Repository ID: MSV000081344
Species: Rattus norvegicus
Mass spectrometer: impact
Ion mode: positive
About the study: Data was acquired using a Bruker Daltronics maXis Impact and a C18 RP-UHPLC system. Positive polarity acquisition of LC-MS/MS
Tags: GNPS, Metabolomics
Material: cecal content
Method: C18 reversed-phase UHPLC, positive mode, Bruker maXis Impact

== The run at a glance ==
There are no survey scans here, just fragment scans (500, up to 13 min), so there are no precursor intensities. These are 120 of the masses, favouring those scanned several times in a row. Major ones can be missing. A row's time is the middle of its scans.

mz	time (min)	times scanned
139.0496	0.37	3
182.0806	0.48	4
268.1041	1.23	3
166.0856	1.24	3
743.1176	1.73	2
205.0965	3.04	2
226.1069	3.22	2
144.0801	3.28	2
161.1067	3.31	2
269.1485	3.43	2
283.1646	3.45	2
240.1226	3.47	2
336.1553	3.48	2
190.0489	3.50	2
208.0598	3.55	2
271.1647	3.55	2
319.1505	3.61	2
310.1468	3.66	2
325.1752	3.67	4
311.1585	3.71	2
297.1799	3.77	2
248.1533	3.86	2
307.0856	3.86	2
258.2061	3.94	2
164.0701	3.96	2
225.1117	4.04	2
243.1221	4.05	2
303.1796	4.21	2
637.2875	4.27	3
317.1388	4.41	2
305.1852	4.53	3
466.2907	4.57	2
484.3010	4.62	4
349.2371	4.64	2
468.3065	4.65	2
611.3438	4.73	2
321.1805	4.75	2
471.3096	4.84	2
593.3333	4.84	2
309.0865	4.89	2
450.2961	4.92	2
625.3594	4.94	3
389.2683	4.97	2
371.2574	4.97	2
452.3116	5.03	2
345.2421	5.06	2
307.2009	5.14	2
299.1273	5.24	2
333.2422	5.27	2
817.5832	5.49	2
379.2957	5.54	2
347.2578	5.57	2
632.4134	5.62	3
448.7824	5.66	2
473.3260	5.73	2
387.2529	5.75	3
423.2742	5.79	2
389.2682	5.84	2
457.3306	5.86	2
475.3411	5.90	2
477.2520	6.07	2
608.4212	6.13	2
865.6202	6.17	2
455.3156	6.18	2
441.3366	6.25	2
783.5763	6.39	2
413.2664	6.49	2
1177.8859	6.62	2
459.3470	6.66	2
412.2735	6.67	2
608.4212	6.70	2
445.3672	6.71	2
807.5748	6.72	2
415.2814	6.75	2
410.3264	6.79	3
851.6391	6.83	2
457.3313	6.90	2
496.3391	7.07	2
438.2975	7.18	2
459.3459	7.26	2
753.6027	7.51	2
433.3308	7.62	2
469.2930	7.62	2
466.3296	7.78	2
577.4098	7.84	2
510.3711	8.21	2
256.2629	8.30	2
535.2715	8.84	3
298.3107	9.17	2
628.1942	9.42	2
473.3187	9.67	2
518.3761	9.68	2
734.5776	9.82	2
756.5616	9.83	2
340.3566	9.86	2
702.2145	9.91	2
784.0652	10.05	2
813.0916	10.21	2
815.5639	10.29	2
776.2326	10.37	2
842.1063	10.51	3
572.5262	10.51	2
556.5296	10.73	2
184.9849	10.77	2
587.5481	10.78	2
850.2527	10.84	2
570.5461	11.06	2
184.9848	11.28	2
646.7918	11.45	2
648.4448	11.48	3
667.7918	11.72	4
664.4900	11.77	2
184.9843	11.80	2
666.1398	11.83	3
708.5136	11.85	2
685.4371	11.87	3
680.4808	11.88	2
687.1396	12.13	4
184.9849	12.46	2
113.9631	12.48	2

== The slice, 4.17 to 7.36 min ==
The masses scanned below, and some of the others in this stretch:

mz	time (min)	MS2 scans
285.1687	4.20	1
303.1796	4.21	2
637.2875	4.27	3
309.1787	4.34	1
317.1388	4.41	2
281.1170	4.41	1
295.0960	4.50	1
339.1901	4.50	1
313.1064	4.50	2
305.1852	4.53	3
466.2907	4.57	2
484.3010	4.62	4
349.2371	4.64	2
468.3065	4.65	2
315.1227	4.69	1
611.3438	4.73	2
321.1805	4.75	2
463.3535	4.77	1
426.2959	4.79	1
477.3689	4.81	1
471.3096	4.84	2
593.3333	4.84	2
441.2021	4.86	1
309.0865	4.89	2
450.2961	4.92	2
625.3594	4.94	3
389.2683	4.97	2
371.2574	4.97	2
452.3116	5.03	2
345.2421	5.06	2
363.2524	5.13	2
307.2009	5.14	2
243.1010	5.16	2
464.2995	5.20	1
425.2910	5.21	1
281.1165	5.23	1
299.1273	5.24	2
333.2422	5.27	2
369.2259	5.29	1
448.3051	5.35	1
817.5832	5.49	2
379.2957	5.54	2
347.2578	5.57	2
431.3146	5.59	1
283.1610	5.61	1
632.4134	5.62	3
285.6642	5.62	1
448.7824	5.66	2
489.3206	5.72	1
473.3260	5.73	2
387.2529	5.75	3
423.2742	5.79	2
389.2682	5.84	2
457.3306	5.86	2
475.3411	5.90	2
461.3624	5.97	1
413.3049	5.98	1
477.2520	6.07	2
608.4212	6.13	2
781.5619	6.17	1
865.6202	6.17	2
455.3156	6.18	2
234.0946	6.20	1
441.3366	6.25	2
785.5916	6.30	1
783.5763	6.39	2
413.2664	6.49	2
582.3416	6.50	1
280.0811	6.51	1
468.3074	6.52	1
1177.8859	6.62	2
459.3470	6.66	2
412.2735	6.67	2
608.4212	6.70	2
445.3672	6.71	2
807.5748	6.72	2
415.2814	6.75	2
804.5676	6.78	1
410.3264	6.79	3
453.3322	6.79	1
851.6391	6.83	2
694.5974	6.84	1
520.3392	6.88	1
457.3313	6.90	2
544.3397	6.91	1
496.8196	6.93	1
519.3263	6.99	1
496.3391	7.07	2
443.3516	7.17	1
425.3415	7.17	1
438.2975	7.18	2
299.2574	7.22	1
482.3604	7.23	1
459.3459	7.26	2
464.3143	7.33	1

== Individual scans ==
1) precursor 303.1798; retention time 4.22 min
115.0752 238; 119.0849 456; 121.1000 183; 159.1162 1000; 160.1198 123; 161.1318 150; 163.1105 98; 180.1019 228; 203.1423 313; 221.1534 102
Best ion formula, uncertain: C15H27O6+.

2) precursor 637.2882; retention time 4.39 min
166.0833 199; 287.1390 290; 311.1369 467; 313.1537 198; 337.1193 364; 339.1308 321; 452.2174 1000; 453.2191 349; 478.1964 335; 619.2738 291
Losses from the precursor: H2O to 619.2738. Likely formula C33H40N4O9 ([M+H]+, ion C33H41N4O9+).
Ranked candidates for C33H40N4O9 [M+H]+:
CC1=C(CCC(=O)O)C(=Cc2[nH]c(CC3NC(=O)C(C(O)CO)=C3C)c(C)c2CCC(=O)O)N=C1C=C1NC(=O)C(C)=C1CCO (in silico) 0.06
Cc1c(C=O)[nH]c(Cc2[nH]c3c(c2C)C(=O)C(C(=O)O)C3c2[nH]c(CC3NC(=O)C(CO)C3C)c(C)c2CCC(=O)O)c1CCO (in silico) 0.04
something else 0.90

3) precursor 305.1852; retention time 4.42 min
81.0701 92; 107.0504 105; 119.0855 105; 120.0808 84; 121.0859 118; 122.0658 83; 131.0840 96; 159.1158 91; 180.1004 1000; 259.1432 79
Best ion formula, uncertain: C17H25N2O3+. A better scan would help confirm this.

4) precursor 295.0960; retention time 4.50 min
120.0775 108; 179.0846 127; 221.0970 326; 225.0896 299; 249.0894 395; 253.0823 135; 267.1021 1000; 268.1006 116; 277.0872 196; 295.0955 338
Losses from the precursor: CH2O2 to 249.0894. The ion is C18H15O4+. Another ion of the same compound would help confirm this.

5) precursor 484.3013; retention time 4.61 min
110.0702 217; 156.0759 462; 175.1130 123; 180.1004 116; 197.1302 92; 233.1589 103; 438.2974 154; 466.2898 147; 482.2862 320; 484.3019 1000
Losses from the precursor: H2O to 466.2898. Low-mass fragments fit 110.0702 C5H8N3+. Often a marker: 110.0702 (histidine immonium); isomers are possible.

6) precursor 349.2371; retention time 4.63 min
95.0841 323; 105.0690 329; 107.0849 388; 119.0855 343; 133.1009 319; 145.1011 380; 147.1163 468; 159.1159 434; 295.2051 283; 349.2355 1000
Losses from the precursor: 3 H2O to 295.2051. [M+H]+ of C21H32O4; best candidate, uncertain: Alfadolone, CC12CC(=O)C3C(CCC4CC(O)CCC43C)C1CCC2C(=O)CO.
Ranked candidates for C21H32O4 [M+H]+:
Alfadolone, CC12CC(=O)C3C(CCC4CC(O)CCC43C)C1CCC2C(=O)CO 0.53
CC(=O)C1(O)CCC2C3CCC4CC(O)CCC4(C)C3C(=O)CC21C 0.08
something else 0.39

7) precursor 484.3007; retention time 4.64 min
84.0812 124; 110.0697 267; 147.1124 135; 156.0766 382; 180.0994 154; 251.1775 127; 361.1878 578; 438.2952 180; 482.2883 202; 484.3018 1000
Losses from the precursor: CH2O2 to 438.2952. Low-mass fragments fit 84.0812 C5H10N+. Often a marker: 84.0812 (lysine or pipecolate immonium); isomers are possible.

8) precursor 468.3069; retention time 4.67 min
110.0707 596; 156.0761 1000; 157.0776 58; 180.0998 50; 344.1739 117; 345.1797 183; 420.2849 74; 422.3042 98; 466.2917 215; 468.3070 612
Likely formula C24H41N3O6 ([M+H]+, ion C24H42N3O6+). A better scan would help confirm this.
Ranked candidates for C24H41N3O6 [M+H]+:
CCCCCCCCC1OOC(CCCCCCCC(=O)NC(Cc2cnc[nH]2)C(=O)O)O1 (in silico) 0.14
something else 0.86

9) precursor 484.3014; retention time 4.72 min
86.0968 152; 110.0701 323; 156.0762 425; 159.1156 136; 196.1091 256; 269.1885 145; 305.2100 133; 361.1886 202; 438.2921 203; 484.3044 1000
Low-mass fragments fit 159.1156 C12H15+, 110.0701 C5H8N3+, 86.0968 C5H12N+. Often a marker: 110.0701 (histidine immonium), 86.0968 (leucine or isoleucine immonium); isomers are possible.

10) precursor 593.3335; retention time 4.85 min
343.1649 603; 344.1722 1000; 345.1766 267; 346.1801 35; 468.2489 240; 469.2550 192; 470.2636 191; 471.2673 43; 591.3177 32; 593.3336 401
Likely formula C33H44N4O6 ([M+H]+, ion C33H45N4O6+). Likely class: Tetrapyrroles and derivatives.
Ranked candidates for C33H44N4O6 [M+H]+:
CCC1=C(C)C(=O)NC1CC1=NC(=Cc2[nH]c(CC3NC(=O)C(CC)C3C)c(C)c2CCC(=O)O)C(CCC(=O)O)=C1C (in silico) 0.12
CCC=C(C)C(Cc1[nH]c(C=C2N=C(CC3NC(=O)C(C)=C3CC)C(C)=C2CCC(=O)O)c(CCC(=O)O)c1C)NC=O 0.04
something else 0.84

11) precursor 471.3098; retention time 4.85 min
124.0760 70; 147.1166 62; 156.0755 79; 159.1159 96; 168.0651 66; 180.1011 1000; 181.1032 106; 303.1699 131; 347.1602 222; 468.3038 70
Low-mass fragments fit 168.0651 C8H10NO3+, 159.1159 C12H15+, 156.0755 C6H10N3O2+, 147.1166 C11H15+, 124.0760 C7H10NO+.

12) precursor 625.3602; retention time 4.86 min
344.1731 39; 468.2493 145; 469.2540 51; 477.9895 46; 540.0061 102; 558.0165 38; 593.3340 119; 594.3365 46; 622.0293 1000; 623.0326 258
Losses from the precursor: CH4O to 593.3340. The ion is C34H49N4O7+. A better scan would help confirm this. Much of the strong signal is not assigned to this ion.

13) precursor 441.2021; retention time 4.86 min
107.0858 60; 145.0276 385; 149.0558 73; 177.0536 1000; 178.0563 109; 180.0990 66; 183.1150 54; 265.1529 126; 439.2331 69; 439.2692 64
Likely Diferuloyl putrescine, COc1cc(C=CC(=O)NCCCCNC(=O)C=Cc2ccc(O)c(OC)c2)ccc1O (C24H28N2O6, [M+H]+). Likely class: Cinnamic acids and derivatives.
Ranked candidates for C24H28N2O6 [M+H]+:
Diferuloyl putrescine, COc1cc(C=CC(=O)NCCCCNC(=O)C=Cc2ccc(O)c(OC)c2)ccc1O 0.80
something else 0.20

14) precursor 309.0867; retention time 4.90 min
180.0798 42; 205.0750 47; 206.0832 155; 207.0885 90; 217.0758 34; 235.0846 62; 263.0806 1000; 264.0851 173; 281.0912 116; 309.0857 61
Losses from the precursor: CO to 281.0912, CH2O2 to 263.0806. Likely Flazin, O=C(O)c1cc2c([nH]c3ccccc32)c(-c2ccc(CO)o2)n1 (C17H12N2O4, [M+H]+). Likely class: Harmala alkaloids.
Ranked candidates for C17H12N2O4 [M+H]+:
Flazin, O=C(O)c1cc2c([nH]c3ccccc32)c(-c2ccc(CO)o2)n1 0.81
something else 0.19

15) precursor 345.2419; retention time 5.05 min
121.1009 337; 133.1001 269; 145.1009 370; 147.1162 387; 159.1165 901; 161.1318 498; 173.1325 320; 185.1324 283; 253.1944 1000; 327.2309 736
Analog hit: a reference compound | CC1(C(=O)O)CCCC2(C)C1CCC13CC(CCC21)C1(CO)OC31 | [M+H-H2O]+ | delta +28.0313 | +C2H4. That gives C22H33O3+. The scaffold is a hypothesis.

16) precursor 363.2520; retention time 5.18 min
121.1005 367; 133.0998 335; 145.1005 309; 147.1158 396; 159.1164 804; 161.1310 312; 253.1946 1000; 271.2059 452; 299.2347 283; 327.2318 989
Likely formula C22H34O4 ([M+H]+, ion C22H35O4+). Likely class: Steroids and steroid derivatives.
Ranked candidates:
Dinorhyocholic acid, CC(C(=O)O)C1CCC2C3C(O)C(O)C4CC(O)CCC4(C)C3CCC12C as [M+H-H2O]+ 0.12
CC1C(=O)OC2CC3C4CCC5CC(O)C(O)CC5(C)C4CCC3(C)C21 as [M+H]+ 0.09
CC(C(=O)O)C1CCC2C3CCC4CC(O)CCC4(C)C3C(=O)CC12C as [M+H]+ 0.08
Dinoravicholic acid, CC(C(=O)O)C1C(O)CC2C3C(O)CC4CC(O)CCC4(C)C3CCC21C as [M+H-H2O]+ 0.07
something else 0.64

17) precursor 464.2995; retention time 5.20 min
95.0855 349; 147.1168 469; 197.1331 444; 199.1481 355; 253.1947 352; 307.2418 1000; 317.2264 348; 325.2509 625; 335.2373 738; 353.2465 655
Likely formula C26H41NO6 ([M+H]+, ion C26H42NO6+). Likely class: Steroids and steroid derivatives.
Ranked candidates for C26H41NO6 [M+H]+:
CC(=CCC(=O)NCC(=O)O)C1CCC2C3C(O)C(O)C4CC(O)CCC4(C)C3CCC12C (in silico) 0.11
something else 0.89

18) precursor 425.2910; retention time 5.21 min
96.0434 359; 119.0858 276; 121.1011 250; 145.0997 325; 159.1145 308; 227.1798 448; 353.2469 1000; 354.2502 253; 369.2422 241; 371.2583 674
Best ion formula, uncertain: C24H41O6+. Likely class: Steroids and steroid derivatives.

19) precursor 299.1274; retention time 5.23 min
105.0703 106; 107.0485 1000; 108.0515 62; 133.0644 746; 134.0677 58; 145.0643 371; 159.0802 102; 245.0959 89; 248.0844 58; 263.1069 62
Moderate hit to Enterolactone, O=C1OCC(Cc2cccc(O)c2)C1Cc1cccc(O)c1; C18H18O4 as [M+H]+. The formula is firmer than the structure. Compound class: Lignans, neolignans and related compounds > Furanoid lignans.

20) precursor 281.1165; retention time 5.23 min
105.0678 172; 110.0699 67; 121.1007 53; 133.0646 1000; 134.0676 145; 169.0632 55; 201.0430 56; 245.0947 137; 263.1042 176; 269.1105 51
Appears at about the same time as scan 19, and together they fit one molecule, C18H18O4, as [M+H]+ there and [M+H-H2O]+ here. The ion is then C18H17O3+.

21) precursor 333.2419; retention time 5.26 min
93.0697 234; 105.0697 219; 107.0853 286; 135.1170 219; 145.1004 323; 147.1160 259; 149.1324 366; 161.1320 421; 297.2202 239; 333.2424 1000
The ion is C21H33O3+.
Ranked candidates:
CC(=O)C12OC1CC1C3CCC4CC(O)CCC4(C)C3CCC12C as [M+H]+ 0.10
Alfaxalone, CC(=O)C1CCC2C3CCC4CC(O)CCC4(C)C3C(=O)CC12C as [M+H]+ 0.07
CC12CCC3C(CCC4CC(O)CCC43C)C1CC=C2C(=O)CO as [M+H]+ (in silico) 0.04
Tetrahydrodeoxycortisol, CC12CCC(O)CC1CCC1C2CCC2(C)C1CCC2(O)C(=O)CO as [M+H-H2O]+ 0.03
something else 0.76

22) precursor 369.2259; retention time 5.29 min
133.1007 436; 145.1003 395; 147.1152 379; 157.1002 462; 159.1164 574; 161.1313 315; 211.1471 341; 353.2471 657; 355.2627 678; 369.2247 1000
Likely formula C18H34O6 ([M+Na]+, ion C18H34NaO6+). Another ion of the same compound would help confirm this.

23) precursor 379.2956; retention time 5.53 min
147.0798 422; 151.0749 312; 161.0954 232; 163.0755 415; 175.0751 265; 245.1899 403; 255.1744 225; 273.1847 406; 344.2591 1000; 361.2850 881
Likely formula C22H38N2O3 ([M+H]+, ion C22H39N2O3+).

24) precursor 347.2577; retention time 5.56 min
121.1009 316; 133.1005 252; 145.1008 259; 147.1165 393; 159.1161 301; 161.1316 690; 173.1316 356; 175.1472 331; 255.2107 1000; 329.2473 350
Level 3: related to the [M+H-H2O]+ ion of a known compound, CC(CC(=O)O)C1CCC2C3CC(O)C4CC(O)CCC4(C)C3CCC12C, with -CH2 (-14.0157 Da). That gives C22H35O3+. The formula is firmer than the structure.

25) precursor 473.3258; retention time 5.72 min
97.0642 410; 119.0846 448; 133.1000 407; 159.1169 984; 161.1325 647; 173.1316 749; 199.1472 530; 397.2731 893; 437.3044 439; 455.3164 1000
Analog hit: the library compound | C=C(C)C1CCC2(C(=O)O)CCC3(C)C(CCC4C5(C)CCC(=O)C(C)(C)C5C(O)CC43C)C12 | [M+H]+ | delta +1.9793 | +O -CH2. Likely C29H44O5, observed as [M+H]+. The link is tentative.

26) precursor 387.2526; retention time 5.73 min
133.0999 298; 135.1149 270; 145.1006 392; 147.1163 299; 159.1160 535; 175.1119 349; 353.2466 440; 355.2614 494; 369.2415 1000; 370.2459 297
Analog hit: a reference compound | COC(=O)CCC(C)C1CCC2C3CC(=O)C4CC(=O)CCC4(C)C3CCC12C | [M+H]+ | delta -16.0313 | -CH4. Formula C24H34O4, [M+H]+. The formula is firmer than the structure.

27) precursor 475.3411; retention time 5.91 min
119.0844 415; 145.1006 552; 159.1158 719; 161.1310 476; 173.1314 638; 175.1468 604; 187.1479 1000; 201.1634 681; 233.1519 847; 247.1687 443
Likely formula C29H46O5 ([M+H]+, ion C29H47O5+). Likely class: Prenol lipids.

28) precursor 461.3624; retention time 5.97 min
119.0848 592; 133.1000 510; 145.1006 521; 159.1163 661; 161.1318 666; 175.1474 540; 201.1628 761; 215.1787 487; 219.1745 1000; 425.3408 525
Likely formula C29H48O4 ([M+H]+, ion C29H49O4+).

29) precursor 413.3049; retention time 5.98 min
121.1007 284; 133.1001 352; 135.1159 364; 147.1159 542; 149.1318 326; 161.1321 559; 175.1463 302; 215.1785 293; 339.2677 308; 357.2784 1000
Best ion formula, uncertain: C27H41O3+. Likely class: Steroids and steroid derivatives.

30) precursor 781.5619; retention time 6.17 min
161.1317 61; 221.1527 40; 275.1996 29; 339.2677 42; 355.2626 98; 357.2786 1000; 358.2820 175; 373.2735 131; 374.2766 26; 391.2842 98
The ion is C48H77O8+. Likely class: Steroids and steroid derivatives.
Ranked candidates:
7alpha-hydroxy-3-oxo-5beta-cholan-24-oate, CC(CCC(=O)O)C1CCC2C3C(O)CC4CC(=O)CCC4(C)C3CCC12C as [2M+H]+ 0.10
CC(CCC(=O)O)C1CCC2C3C(O)CC4CC(OC(=O)CCC(C)C5CCC6C7C(O)CC8CC(O)CCC8(C)C7CC(=O)C56C)CCC4(C)C3CCC12C as [M+H]+ 0.05
12alpha-hydroxy-3-oxo-5beta-cholan-24-oate, CC(CCC(=O)O)C1CCC2C3CCC4CC(=O)CCC4(C)C3CC(O)C12C as [2M+H]+ 0.04
something else 0.81

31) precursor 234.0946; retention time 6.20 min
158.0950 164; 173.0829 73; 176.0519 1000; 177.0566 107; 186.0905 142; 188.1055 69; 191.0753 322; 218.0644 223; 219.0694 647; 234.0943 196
Best ion formula, uncertain: C13H16NOS+.
Ranked candidates for C13H15NOS [M+H]+:
3-ethyl-6-methoxy-2-methyl-1H-quinoline-4-thione, CCc1c(C)[nH]c2ccc(OC)cc2c1=S 0.36
something else 0.64

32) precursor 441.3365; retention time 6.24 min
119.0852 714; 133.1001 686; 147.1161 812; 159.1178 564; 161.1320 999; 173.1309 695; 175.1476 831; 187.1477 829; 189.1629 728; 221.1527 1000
Level 3: related to the [M+H-H2O]+ ion of Asiatic Acid, CC1CCC2(C(=O)O)CCC3(C)C(=CCC4C5(C)CC(O)C(O)C(C)(CO)C5CCC43C)C2C1C, with -CH2O (-30.0106 Da). Ion formula C29H45O3+. The link is tentative.

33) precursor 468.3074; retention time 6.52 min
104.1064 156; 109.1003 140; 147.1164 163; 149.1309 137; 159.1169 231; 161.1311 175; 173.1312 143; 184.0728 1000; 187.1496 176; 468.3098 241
LPC 14:0, C22H46NO7P, [M+H]+; lysophosphatidylcholine by its class-specific fragments.

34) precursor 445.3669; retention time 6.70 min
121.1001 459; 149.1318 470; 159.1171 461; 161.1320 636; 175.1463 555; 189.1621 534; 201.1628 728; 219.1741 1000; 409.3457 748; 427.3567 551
Likely formula C29H48O3 ([M+H]+, ion C29H49O3+).

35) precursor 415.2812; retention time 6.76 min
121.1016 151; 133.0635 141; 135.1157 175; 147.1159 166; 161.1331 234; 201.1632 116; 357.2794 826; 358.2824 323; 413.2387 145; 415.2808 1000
The ion is C24H40NaO4+. Likely class: Steroids and steroid derivatives.

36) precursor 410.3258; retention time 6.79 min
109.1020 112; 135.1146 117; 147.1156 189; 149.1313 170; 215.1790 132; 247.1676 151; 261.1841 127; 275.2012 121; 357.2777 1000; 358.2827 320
C24H40O4, [M+NH4]+: Deoxycholic acid or an isomer (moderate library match). CC(CCC(=O)O)C1CCC2C3CCC4CC(O)CCC4(C)C3CC(O)C12C The spectrum does not separate it from ChenoDeoxyCholic acid (CC(CCC(=O)O)C1CCC2C3C(O)CC4CC(O)CCC4(C)C3CCC12C).

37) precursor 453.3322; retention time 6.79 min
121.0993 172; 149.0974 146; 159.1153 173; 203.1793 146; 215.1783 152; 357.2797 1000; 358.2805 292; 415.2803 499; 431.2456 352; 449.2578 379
Low-mass fragments fit 159.1153 C12H15+.

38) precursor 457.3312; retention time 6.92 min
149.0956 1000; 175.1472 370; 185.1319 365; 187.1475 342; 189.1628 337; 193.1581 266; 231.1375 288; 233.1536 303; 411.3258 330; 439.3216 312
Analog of Betulonic acid (C=C(C)C1CCC2(C(=O)O)CCC3(C)C(CCC4C5(C)CCC(=O)C(C)(C)C5CCC43C)C12); mass difference +1.9793, +O -CH2. So [M+H]+ of C29H44O4. The scaffold is a hypothesis.

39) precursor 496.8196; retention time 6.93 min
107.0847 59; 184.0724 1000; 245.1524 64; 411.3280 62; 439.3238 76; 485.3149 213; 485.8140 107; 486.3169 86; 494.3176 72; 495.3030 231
Low-mass fragments fit 107.0847 C8H11+.

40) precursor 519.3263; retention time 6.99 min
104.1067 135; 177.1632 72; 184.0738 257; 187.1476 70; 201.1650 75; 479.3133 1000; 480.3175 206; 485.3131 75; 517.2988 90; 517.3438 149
Low-mass fragments fit 104.1067 C5H14NO+.

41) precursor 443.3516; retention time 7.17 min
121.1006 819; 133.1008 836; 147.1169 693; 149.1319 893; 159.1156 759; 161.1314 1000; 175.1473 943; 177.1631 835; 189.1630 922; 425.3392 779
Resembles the [M+H]+ spectrum of a known compound (C=C(C)C1CCC2(C(=O)O)CCC3(C)C(CCC4C5(C)CCC(=O)C(C)(C)C5C(O)CC43C)C12, m/z 471.3469); the precursor differs by -CO. Likely C29H46O3, observed as [M+H]+. The scaffold is a hypothesis.

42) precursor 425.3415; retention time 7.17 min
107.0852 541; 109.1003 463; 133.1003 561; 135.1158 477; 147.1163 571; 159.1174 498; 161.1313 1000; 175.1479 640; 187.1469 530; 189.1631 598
Elutes with scan 41, and together they fit one molecule, C29H46O3, as [M+H]+ there and [M+H-H2O]+ here. That would make the ion C29H45O2+.

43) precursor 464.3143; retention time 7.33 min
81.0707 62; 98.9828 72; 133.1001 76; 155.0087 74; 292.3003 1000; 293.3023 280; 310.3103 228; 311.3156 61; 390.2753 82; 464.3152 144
Likely formula C23H46NO6P ([M+H]+, ion C23H47NO6P+). Likely class: Glycerophospholipids.
Ranked candidates for C23H46NO6P [M+H]+:
CCCCCC=CCC=CCCCCCCCCNCCOP(=O)(O)OCC(O)CO (in silico) 0.14
something else 0.86

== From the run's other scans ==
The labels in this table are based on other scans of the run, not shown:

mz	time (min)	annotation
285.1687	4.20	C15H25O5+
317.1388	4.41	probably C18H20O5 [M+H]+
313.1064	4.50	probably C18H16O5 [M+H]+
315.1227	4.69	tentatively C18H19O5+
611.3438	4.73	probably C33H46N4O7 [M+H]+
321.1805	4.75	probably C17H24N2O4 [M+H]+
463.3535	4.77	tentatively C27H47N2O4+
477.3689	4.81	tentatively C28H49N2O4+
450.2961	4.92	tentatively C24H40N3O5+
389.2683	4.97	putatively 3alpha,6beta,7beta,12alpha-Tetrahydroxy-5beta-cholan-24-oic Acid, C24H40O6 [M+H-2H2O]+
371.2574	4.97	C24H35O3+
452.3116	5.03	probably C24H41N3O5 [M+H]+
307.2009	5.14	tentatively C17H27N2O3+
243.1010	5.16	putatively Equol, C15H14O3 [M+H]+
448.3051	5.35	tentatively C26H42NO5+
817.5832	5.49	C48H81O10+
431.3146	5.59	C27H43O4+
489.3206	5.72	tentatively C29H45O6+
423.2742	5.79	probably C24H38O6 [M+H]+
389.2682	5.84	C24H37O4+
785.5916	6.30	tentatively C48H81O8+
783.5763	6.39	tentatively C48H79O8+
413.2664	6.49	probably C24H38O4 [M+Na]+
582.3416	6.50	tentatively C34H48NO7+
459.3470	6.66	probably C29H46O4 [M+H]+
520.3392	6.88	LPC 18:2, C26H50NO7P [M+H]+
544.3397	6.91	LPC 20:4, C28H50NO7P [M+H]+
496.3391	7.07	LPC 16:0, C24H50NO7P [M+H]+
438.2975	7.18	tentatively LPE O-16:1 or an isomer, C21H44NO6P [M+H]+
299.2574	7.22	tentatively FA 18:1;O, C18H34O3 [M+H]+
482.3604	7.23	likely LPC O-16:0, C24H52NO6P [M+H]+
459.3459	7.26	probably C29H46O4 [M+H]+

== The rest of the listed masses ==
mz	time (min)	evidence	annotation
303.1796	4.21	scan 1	tentatively C15H27O6+
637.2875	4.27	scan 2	probably C33H40N4O9 [M+H]+
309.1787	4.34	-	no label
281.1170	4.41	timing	probably [M+H-2H2O]+ of the molecule that gives 317.1388 (C18H20O5)
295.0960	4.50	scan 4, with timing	probably [M+H-H2O]+ of the molecule that gives 313.1064 (C18H16O5)
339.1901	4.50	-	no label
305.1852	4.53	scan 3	tentatively C17H25N2O3+
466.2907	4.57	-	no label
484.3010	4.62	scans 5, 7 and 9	no label
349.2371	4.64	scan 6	tentatively Alfadolone, C21H32O4 [M+H]+
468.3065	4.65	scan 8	probably C24H41N3O6 [M+H]+
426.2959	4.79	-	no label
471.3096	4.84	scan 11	no label
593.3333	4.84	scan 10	probably C33H44N4O6 [M+H]+
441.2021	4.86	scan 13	likely Diferuloyl putrescine, C24H28N2O6 [M+H]+
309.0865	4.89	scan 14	likely Flazin, C17H12N2O4 [M+H]+
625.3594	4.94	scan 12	probably C34H49N4O7+ (the spectrum may be mixed)
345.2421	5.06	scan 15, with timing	probably [M+H-H2O]+ of the molecule that gives 363.2524 (C22H34O4)
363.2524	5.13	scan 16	probably C22H34O4 [M+H]+
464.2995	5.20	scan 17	probably C26H41NO6 [M+H]+
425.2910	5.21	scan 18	tentatively C24H41O6+
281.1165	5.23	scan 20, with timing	probably [M+H-H2O]+ of the molecule that gives 299.1273 (tentatively Enterolactone or an isomer)
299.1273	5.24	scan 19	tentatively Enterolactone or an isomer, C18H18O4 [M+H]+
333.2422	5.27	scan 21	C21H33O3+
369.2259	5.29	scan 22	probably C18H34O6 [M+Na]+
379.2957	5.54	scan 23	probably C22H38N2O3 [M+H]+
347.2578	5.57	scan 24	C22H35O3+
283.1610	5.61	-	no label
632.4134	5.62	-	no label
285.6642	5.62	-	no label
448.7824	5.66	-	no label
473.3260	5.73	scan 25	probably C29H44O5 [M+H]+
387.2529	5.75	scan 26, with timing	probably [M+H-2H2O]+ of the molecule that gives 423.2742 (C24H38O6)
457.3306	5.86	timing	probably [M+H-H2O]+ of the molecule that gives 475.3411 (C29H46O5)
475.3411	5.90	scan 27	probably C29H46O5 [M+H]+
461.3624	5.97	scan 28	probably C29H48O4 [M+H]+
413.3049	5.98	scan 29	tentatively C27H41O3+
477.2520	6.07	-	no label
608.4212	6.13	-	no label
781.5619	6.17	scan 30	C48H77O8+
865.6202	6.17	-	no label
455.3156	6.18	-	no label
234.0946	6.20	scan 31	tentatively C13H16NOS+
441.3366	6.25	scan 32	C29H45O3+
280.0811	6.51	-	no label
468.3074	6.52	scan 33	LPC 14:0, C22H46NO7P [M+H]+
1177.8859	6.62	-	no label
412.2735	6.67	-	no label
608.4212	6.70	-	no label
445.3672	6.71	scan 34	probably C29H48O3 [M+H]+
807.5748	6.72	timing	probably [2M+Na]+ of the molecule that gives 410.3264 (tentatively Deoxycholic acid or an isomer)
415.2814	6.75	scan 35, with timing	probably [M+Na]+ of the molecule that gives 410.3264 (tentatively Deoxycholic acid or an isomer)
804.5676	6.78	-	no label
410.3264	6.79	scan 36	tentatively Deoxycholic acid or an isomer, C24H40O4 [M+NH4]+
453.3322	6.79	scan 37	no label
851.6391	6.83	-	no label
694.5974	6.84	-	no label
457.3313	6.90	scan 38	probably C29H44O4 [M+H]+
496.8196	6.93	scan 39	no label
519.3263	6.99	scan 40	no label
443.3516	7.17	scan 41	probably C29H46O3 [M+H]+
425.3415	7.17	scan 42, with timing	probably [M+H-H2O]+ of the molecule that gives 443.3516 (C29H46O3)
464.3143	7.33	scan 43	probably C23H46NO6P [M+H]+

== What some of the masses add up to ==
- At 4.41 min, 2 masses probably come from one molecule, C18H20O5: 317.1388 [M+H]+ and 281.1170 [M+H-2H2O]+.
- At 4.50 min, 2 masses probably come from one molecule, C18H16O5: 313.1064 [M+H]+ and 295.0960 [M+H-H2O]+.
- At 5.13 min, 2 masses probably come from one molecule, C22H34O4: 363.2524 [M+H]+ and 345.2421 [M+H-H2O]+.
- At 5.24 min, 2 masses probably come from one molecule, tentatively Enterolactone or an isomer (C18H18O4): 299.1273 [M+H]+ and 281.1165 [M+H-H2O]+.
- At 5.79 min, 2 masses probably come from one molecule, C24H38O6: 423.2742 [M+H]+ and 387.2529 [M+H-2H2O]+.
- At 5.90 min, 2 masses probably come from one molecule, C29H46O5: 475.3411 [M+H]+ and 457.3306 [M+H-H2O]+.
- At 6.79 min, 3 masses probably come from one molecule, tentatively Deoxycholic acid or an isomer (C24H40O4): 410.3264 [M+NH4]+, 415.2814 [M+Na]+ and 807.5748 [2M+Na]+.
- At 7.17 min, 2 masses probably come from one molecule, C29H46O3: 443.3516 [M+H]+ and 425.3415 [M+H-H2O]+.